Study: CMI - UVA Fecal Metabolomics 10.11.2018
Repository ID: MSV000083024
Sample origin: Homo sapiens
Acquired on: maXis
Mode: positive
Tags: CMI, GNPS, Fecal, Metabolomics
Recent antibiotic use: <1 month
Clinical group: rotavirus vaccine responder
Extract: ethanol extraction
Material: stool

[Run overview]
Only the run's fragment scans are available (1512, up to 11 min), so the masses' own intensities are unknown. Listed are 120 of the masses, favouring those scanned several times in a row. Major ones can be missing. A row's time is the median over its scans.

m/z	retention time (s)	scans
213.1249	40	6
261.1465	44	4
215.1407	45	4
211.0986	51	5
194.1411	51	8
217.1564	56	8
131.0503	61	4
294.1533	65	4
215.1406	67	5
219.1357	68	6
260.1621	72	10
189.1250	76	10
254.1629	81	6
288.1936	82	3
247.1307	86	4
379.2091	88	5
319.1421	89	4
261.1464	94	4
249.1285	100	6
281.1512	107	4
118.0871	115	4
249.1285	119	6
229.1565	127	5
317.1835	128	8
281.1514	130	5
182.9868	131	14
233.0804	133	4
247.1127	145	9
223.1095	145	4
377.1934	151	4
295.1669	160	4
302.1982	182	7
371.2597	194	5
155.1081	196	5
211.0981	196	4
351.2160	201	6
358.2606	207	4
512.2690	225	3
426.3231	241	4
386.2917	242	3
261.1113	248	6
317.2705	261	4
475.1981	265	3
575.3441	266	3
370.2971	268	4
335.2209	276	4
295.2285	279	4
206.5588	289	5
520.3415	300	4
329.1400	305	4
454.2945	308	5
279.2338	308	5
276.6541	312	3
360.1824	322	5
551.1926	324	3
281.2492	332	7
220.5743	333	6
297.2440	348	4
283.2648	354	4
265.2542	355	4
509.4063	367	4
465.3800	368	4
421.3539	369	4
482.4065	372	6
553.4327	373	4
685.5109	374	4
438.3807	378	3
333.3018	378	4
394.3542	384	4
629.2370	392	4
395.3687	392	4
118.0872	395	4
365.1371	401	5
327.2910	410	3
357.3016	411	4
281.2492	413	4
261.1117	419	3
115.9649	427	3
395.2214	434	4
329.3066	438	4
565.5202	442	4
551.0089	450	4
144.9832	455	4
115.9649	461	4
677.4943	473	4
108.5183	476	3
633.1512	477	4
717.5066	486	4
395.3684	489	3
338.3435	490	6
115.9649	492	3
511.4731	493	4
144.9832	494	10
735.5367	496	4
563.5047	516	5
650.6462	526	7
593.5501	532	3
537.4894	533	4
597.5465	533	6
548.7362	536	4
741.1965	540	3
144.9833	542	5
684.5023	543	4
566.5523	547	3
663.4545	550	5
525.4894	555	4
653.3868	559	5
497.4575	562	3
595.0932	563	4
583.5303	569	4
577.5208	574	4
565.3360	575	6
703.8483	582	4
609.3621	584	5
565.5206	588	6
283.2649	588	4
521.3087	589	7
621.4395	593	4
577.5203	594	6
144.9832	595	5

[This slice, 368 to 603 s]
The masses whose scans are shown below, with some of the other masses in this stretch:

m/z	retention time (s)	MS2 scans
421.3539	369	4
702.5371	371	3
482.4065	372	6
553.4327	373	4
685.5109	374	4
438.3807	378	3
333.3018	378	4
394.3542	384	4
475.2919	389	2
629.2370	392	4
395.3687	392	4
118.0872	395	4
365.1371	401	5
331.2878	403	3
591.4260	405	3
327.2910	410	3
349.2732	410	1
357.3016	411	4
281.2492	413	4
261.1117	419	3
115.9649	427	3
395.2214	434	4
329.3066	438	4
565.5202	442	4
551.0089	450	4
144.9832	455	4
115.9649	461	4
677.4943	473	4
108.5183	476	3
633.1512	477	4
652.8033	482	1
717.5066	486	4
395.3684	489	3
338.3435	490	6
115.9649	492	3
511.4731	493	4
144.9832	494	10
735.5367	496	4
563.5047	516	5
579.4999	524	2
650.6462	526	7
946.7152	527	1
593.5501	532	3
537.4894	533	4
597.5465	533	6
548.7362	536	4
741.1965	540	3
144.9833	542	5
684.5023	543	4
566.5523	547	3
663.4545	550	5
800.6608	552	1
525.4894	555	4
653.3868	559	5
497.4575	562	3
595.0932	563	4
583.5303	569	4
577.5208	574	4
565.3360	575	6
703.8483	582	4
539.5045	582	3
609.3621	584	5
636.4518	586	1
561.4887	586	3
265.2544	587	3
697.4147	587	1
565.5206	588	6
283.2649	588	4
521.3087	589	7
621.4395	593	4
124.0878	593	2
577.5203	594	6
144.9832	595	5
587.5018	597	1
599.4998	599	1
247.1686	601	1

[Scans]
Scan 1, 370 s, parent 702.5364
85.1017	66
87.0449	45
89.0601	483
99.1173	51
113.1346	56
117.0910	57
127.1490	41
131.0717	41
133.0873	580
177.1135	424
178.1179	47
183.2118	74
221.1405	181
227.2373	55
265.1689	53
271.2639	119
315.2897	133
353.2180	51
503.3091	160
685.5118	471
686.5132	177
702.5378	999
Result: Composition C35H76NO12+; not identified further. Class: Organooxygen compounds.
Fragment ions: 702.5378 precursor; 685.5118 C35H73O12+ loss of NH3; 503.3091 C22H47O12+; 353.2180 C16H33O8+; 315.2897 C19H39O3+; 271.2639 C17H35O2+; 227.2373 C15H31O+; 221.1405 C10H21O5+; 183.2118 C13H27+; 177.1135 C8H17O4+; 133.0873 C6H13O3+; 131.0717 C6H11O3+; 127.1490 C9H19+; 117.0910 C6H13O2+; 99.1173 C7H15+; 89.0601 C4H9O2+; 87.0449 C4H7O2+; 85.1017 C6H13+

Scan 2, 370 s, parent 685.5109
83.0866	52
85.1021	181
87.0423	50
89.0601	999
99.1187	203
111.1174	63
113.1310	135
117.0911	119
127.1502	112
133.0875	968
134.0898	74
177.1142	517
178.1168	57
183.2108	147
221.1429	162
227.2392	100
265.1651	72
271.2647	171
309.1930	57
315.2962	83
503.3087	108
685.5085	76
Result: [M+H]+ of C35H72O12; a weak lead is CCCCCCCCCCCCCOCCOCCOCCOCCOCCOCCOCCOCCOCCOCCOCCO or something close to it. Class: Organooxygen compounds.
Chance of each structure for C35H72O12 [M+H]+: CCCCCCCCCCCCCOCCOCCOCCOCCOCCOCCOCCOCCOCCOCCOCCO (0.37); CC(C)CCCCCCCCCCOCCOCCOCCOCCOCCOCCOCCOCCOCCOCCOCCO (0.04); something else (0.59)
Fragment ions: 685.5085 precursor; 503.3087 C22H47O12+; 309.1930 C14H29O7+; 271.2647 C17H35O2+; 265.1651 C12H25O6+; 227.2392 C15H31O+; 177.1142 C8H17O4+; 133.0875 C6H13O3+; 127.1502 C9H19+; 117.0911 C6H13O2+; 111.1174 C8H15+; 99.1187 C7H15+; 89.0601 C4H9O2+; 85.1021 C6H13+; 83.0866 C6H11+

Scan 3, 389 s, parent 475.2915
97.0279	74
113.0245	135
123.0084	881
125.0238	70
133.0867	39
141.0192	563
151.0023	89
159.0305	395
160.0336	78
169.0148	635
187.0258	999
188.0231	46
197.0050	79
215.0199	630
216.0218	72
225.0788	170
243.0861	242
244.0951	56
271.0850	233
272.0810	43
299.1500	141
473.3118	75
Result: Likely formula C24H42O9 ([M+H]+, ion C24H43O9+). Class: Carboxylic acids and derivatives.
Chance of each structure for C24H42O9 [M+H]+: CCCCOC(=O)CC(C(=O)OCCCC)C(C(=O)OCCCC)C(O)C(=O)OCCCC (in silico) (0.15); something else (0.85)
Fragment ions: 299.1500 C15H23O6+; 225.0788 C11H13O5+; 215.0199 C8H7O7+; 187.0258 C7H7O6+; 169.0148 C7H5O5+; 159.0305 C6H7O5+; 141.0192 C6H5O4+; 125.0238 C6H5O3+; 113.0245 C5H5O3+

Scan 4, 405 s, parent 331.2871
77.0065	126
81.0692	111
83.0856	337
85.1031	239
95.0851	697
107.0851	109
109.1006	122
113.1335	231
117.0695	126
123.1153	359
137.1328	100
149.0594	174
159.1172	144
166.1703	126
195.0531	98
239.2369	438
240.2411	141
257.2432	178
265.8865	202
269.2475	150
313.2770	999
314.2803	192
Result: Tentative composition C19H39O4+. This scan alone may not settle the call.

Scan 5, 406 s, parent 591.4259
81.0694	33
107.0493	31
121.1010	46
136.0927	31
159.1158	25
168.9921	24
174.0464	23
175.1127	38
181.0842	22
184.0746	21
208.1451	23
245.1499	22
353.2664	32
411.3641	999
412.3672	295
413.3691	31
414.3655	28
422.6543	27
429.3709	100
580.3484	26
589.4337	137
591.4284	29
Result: Likely formula C35H58O7 ([M+H]+, ion C35H59O7+).
Chance of each structure for C35H58O7 [M+H]+: CCC(CCC(C)C1CCC2C3C(=O)C=C4CC(OC5OC(CO)C(O)C(O)C5O)CCC4(C)C3CCC12C)C(C)C (0.47); something else (0.53)
Fragment ions: 591.4284 precursor; 411.3641 C29H47O+; 121.1010 C9H13+

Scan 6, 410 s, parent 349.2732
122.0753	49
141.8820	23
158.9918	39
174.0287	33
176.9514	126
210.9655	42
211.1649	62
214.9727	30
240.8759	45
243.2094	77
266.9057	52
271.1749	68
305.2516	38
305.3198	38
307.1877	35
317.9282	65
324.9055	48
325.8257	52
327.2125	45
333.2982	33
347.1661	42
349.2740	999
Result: Composition C20H38NaO3+; not identified further. This ion alone may not settle the call.

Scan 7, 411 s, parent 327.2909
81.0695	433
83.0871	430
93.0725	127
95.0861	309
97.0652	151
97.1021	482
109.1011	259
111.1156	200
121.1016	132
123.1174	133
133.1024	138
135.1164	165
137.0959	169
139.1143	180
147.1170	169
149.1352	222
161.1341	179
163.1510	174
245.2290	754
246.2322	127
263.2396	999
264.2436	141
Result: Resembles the [M+H]+ spectrum of FA 18:2 ethyl ester (m/z 309.2788); the precursor differs by +H2O. That gives C20H39O3+. Likely change: water added: a hydrated form, or a less dehydrated ion of the same compound. The scaffold is a hypothesis.
Fragment ions: 263.2396 C18H31O+; 245.2290 C18H29+; 161.1341 C12H17+; 147.1170 C11H15+; 133.1024 C10H13+; 123.1174 C9H15+; 121.1016 C9H13+; 109.1011 C8H13+; 97.1021 C7H13+; 97.0652 C6H9O+; 95.0861 C7H11+; 83.0871 C6H11+; 81.0695 C6H9+

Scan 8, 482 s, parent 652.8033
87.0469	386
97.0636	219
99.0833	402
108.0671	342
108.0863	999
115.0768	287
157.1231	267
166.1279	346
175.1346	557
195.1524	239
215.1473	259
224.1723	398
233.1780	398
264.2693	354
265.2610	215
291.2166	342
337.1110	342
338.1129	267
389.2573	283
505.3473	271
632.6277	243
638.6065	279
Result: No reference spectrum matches. No formula scored well. Small ions: 115.0768 C6H11O2+, 108.0671 C3H10NO3+.

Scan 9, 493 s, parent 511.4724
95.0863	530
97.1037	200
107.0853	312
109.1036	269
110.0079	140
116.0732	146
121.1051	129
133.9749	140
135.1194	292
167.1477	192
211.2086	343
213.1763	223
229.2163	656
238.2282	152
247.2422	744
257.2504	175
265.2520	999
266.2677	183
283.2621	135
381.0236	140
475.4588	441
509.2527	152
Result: Composition C32H63O4+; not identified further. This scan alone may not settle the call.

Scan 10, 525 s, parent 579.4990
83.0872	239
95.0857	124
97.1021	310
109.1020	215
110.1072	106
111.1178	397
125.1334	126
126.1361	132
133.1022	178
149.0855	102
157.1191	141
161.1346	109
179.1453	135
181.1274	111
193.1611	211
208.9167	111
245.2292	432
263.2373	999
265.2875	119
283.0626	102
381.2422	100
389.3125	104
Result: Tentative composition C36H67O5+. This scan alone may not settle the call.
Fragment ions: 263.2373 C18H31O+; 245.2292 C18H29+; 193.1611 C13H21O+; 179.1453 C12H19O+; 161.1346 C12H17+; 133.1022 C10H13+; 125.1334 C9H17+; 111.1178 C8H15+; 109.1020 C8H13+; 97.1021 C7H13+; 95.0857 C7H11+; 83.0872 C6H11+

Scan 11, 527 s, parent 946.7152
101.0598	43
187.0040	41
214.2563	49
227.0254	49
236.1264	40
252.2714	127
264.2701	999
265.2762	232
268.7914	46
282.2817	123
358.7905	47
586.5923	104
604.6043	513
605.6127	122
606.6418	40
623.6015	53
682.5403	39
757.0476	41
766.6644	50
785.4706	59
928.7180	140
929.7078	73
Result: Likely formula C52H99NO13 ([M+H]+, ion C52H100NO13+). This scan alone may not settle the call.
Fragment ions: 928.7180 C52H98NO12+ loss of H2O; 766.6644 C46H88NO7+; 623.6015 C40H79O4+; 604.6043 C40H78NO2+; 282.2817 C18H36NO+; 264.2701 C18H34N+; 252.2714 C17H34N+; 101.0598 C5H9O2+

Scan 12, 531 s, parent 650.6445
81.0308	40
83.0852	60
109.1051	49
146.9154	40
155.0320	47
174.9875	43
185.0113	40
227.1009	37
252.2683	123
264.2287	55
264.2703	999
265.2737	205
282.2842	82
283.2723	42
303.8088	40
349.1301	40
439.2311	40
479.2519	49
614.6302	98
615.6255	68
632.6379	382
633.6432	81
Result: Lipid: Cer 18:1;O2/24:0 (C42H83NO3, [M+H]+).
Fragment ions: 632.6379 C42H82NO2+ loss of H2O; 614.6302 C42H80NO+ loss of 2 H2O; 264.2703 C18H34N+; 83.0852 C6H11+

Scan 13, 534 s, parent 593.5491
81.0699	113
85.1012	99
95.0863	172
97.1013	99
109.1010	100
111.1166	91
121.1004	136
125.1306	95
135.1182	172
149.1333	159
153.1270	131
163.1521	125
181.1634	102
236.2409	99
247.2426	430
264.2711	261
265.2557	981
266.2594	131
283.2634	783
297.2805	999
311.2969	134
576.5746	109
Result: Composition C38H73O4+; not identified further. Class: Fatty Acyls.
Fragment ions: 311.2969 C20H39O2+; 297.2805 C19H37O2+; 283.2634 C18H35O2+; 265.2557 C18H33O+; 247.2426 C18H31+; 149.1333 C11H17+; 135.1182 C10H15+; 111.1166 C8H15+; 109.1010 C8H13+; 97.1013 C7H13+; 95.0863 C7H11+; 85.1012 C6H13+; 81.0699 C6H9+

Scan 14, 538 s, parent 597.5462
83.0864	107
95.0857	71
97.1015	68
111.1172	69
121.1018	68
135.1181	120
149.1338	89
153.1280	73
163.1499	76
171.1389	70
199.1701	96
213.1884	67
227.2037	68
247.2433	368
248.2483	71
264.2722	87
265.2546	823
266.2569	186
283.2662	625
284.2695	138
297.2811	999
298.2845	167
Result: Likely formula C37H72O5 ([M+H]+, ion C37H73O5+). Class: Fatty Acyls.
Chance of each structure for C37H72O5 [M+H]+: (18-methoxy-18-oxooctadecan-7-yl) 12-hydroxyoctadecanoate, CCCCCCC(O)CCCCCCCCCCC(=O)OC(CCCCCC)CCCCCCCCCCC(=O)OC (0.10); CCCCCCCCC(CCCCCCCCC(=O)OC)OC(=O)CCCCCCCCCCC(O)CCCCCC (in silico) (0.03); something else (0.87)
Fragment ions: 297.2811 C19H37O2+; 283.2662 C18H35O2+; 265.2546 C18H33O+; 247.2433 C18H31+; 227.2037 C14H27O2+; 199.1701 C12H23O2+; 171.1389 C10H19O2+; 163.1499 C12H19+; 153.1280 C10H17O+; 149.1338 C11H17+; 135.1181 C10H15+; 121.1018 C9H13+; 111.1172 C8H15+; 97.1015 C7H13+; 95.0857 C7H11+; 83.0864 C6H11+

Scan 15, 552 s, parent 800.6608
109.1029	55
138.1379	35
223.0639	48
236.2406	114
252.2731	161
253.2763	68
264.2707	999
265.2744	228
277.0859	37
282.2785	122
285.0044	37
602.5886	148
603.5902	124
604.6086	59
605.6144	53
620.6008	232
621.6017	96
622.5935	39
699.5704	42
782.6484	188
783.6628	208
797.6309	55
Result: Likely formula C46H89NO9 ([M+H]+, ion C46H90NO9+).
Fragment ions: 620.6008 C40H78NO3+; 604.6086 C40H78NO2+; 603.5902 C44H75+; 602.5886 C40H76NO2+; 264.2707 C18H34N+; 236.2406 C16H30N+; 109.1029 C8H13+

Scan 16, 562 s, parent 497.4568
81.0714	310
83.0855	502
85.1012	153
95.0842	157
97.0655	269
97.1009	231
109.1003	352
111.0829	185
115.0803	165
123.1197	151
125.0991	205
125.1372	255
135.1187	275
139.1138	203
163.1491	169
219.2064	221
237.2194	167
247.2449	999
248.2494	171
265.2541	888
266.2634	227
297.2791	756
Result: Composition C31H61O4+; not identified further. Class: Fatty Acyls.
Fragment ions: 297.2791 C19H37O2+; 265.2541 C18H33O+; 247.2449 C18H31+; 163.1491 C12H19+; 139.1138 C9H15O+; 135.1187 C10H15+; 97.1009 C7H13+; 97.0655 C6H9O+; 85.1012 C6H13+; 83.0855 C6H11+; 81.0714 C6H9+

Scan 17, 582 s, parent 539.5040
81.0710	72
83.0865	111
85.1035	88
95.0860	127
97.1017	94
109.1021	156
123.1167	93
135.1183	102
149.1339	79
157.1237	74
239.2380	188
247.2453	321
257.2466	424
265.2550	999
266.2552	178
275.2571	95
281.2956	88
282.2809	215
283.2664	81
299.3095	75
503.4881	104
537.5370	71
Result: Composition C34H67O4+; not identified further. Class: Fatty Acyls.
Fragment ions: 503.4881 C34H63O2+ loss of 2 H2O; 283.2664 C18H35O2+; 265.2550 C18H33O+; 247.2453 C18H31+; 239.2380 C16H31O+; 157.1237 C9H17O2+; 149.1339 C11H17+; 135.1183 C10H15+; 123.1167 C9H15+; 109.1021 C8H13+; 97.1017 C7H13+; 95.0860 C7H11+; 83.0865 C6H11+; 81.0710 C6H9+

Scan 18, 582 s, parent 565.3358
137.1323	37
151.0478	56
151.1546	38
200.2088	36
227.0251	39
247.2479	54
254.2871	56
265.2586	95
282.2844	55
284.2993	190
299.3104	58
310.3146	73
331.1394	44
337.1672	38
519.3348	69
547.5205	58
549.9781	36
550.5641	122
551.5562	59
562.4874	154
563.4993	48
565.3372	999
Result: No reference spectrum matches. No formula scored well. Mass differences fit CH2O2 to 519.3348.

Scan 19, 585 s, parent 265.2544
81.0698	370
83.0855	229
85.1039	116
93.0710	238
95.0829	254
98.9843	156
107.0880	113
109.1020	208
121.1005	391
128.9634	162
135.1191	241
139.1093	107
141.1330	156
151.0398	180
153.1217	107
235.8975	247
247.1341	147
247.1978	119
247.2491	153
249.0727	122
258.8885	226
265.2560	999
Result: Composition C18H33O+; not identified further. Some main peaks are unassigned, so the spectrum may be mixed.

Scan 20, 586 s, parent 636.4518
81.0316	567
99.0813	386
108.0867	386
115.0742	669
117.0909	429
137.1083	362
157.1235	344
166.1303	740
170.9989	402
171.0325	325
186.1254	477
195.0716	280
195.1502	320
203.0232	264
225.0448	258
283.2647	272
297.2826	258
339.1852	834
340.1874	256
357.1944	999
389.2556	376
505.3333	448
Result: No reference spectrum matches. No formula scored well. Small ions: 137.1083 C8H13N2+.

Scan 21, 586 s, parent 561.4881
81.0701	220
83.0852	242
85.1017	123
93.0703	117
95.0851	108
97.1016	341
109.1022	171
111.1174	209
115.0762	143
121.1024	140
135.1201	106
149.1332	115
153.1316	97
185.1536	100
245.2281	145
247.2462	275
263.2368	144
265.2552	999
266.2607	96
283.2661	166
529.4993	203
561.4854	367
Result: Composition C36H65O4+; not identified further.
Fragment ions: 283.2661 C18H35O2+; 265.2552 C18H33O+; 245.2281 C18H29+; 149.1332 C11H17+; 121.1024 C9H13+; 115.0762 C6H11O2+; 111.1174 C8H15+; 109.1022 C8H13+; 97.1016 C7H13+; 93.0703 C7H9+; 85.1017 C6H13+; 83.0852 C6H11+; 81.0701 C6H9+

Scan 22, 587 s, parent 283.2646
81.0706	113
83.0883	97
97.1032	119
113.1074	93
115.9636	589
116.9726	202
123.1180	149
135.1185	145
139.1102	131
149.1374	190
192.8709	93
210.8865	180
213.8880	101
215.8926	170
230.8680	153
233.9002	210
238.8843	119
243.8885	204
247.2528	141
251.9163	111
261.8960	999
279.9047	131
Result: Tentative composition C18H35O2+. Some main peaks are unassigned, so the spectrum may be mixed.

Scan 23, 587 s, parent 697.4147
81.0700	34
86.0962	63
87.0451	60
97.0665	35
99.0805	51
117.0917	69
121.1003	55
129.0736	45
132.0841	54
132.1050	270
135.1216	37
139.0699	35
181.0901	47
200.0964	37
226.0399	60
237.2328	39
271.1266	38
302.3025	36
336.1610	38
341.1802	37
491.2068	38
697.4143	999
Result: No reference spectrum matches. No formula scored well. Small ions: 97.0665 C6H9O+, 87.0451 C4H7O2+, 86.0962 C5H12N+, 81.0700 C6H9+. Often a marker: 86.0962 (leucine or isoleucine immonium); isomers are possible.

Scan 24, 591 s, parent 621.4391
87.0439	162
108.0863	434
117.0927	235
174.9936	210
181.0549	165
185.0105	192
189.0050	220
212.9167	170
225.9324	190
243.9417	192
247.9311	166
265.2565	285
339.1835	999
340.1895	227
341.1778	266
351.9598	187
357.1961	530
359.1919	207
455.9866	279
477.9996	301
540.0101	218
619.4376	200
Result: Tentative composition C36H61O8+. Some main peaks are unassigned, so the spectrum may be mixed.

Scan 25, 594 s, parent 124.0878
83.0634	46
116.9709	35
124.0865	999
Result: Composition C6H10N3+; not identified further. This scan alone may not settle the call.

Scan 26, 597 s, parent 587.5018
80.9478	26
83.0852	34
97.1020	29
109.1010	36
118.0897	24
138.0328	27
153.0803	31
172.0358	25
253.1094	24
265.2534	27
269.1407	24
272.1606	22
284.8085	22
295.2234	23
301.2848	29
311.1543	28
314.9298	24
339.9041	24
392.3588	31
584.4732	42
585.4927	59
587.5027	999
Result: Tentative composition C36H68NaO4+. This scan alone may not settle the call.

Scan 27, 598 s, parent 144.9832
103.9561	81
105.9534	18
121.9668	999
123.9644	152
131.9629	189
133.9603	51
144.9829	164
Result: Reads as inorganic or metal-containing ion.

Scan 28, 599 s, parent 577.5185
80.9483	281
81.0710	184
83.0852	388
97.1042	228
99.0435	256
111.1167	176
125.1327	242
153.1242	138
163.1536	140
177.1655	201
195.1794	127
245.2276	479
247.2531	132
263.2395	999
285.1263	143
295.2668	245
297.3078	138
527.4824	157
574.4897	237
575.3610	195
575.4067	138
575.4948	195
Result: Composition C37H69O4+; not identified further. This scan alone may not settle the call.

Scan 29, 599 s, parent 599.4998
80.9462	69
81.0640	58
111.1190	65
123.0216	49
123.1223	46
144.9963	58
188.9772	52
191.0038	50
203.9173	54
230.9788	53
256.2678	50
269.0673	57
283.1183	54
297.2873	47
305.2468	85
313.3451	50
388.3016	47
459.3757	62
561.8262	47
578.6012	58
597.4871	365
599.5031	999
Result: Tentative composition C37H68NaO4+. This ion alone may not settle the call.

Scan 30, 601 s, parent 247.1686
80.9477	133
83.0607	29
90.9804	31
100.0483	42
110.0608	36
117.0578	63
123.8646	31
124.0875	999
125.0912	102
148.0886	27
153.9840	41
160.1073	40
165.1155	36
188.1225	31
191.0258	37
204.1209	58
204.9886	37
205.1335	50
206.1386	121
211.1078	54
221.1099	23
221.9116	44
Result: Tentative composition C12H19N6+. This scan alone may not settle the call.
Fragment ions: 124.0875 C6H10N3+

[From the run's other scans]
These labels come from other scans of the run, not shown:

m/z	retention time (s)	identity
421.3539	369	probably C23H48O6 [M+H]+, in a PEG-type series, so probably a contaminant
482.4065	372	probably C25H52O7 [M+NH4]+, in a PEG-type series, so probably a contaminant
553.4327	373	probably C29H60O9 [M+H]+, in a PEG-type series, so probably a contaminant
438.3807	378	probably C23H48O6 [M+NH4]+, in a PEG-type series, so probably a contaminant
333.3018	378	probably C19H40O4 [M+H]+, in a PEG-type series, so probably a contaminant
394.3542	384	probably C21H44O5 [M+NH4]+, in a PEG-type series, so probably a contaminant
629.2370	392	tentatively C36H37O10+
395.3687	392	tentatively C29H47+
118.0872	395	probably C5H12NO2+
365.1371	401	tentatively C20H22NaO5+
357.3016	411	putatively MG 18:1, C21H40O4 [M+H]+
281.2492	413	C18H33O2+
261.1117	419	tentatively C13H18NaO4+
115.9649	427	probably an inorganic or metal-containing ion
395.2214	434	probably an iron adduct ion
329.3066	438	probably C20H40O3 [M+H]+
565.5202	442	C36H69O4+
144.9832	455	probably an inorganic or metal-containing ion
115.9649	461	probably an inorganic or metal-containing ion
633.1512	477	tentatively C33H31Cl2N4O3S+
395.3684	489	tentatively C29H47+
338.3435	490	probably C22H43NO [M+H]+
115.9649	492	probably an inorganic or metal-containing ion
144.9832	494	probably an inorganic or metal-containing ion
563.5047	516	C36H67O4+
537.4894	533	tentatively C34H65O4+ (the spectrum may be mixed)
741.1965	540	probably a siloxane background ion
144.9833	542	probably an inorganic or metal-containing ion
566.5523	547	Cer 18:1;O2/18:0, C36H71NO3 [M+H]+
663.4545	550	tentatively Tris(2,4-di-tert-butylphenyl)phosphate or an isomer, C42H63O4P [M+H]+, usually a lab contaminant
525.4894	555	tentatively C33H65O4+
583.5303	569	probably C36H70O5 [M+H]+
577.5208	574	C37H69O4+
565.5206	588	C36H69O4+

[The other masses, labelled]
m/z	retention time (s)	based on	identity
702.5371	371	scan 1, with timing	probably [M+NH4]+ of the molecule that gives 685.5109 (C35H72O12), usually a lab contaminant
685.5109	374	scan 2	tentatively CCCCCCCCCCCCCOCCOCCOCCOCCOCCOCCOCCOCCOCCOCCOCCO or an isomer, C35H72O12 [M+H]+, usually a lab contaminant
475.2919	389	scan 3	probably C24H42O9 [M+H]+
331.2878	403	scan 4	tentatively C19H39O4+
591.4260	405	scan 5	probably C35H58O7 [M+H]+
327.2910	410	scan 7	C20H39O3+
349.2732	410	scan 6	probably C20H38NaO3+
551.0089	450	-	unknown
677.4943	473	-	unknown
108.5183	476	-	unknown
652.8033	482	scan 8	unknown
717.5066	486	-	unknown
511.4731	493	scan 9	probably C32H63O4+
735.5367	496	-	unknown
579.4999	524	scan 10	tentatively C36H67O5+
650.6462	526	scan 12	Cer 18:1;O2/24:0, C42H83NO3 [M+H]+
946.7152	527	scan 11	probably C52H99NO13 [M+H]+
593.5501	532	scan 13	C38H73O4+
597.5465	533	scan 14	probably C37H72O5 [M+H]+
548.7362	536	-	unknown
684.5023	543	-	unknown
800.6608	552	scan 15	probably C46H89NO9 [M+H]+
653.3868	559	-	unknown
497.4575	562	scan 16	C31H61O4+
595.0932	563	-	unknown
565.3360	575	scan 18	unknown
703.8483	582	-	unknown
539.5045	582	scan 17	C34H67O4+
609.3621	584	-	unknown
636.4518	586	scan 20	unknown
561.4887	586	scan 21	C36H65O4+
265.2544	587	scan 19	probably C18H33O+ (the spectrum may be mixed)
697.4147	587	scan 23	unknown
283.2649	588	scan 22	tentatively C18H35O2+ (the spectrum may be mixed)
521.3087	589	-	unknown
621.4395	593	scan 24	tentatively C36H61O8+ (the spectrum may be mixed)
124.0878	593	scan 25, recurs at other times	probably C6H10N3+ (perhaps background, or a peak's tail)
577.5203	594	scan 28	probably C37H69O4+
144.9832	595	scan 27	probably an inorganic or metal-containing ion
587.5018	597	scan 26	tentatively C36H68NaO4+
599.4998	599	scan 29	tentatively C37H68NaO4+
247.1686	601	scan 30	tentatively C12H19N6+

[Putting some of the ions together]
- At 374 s, 2 masses probably come from one molecule, tentatively CCCCCCCCCCCCCOCCOCCOCCOCCOCCOCCOCCOCCOCCOCCOCCO or an isomer (C35H72O12), usually a lab contaminant: 685.5109 [M+H]+ and 702.5371 [M+NH4]+.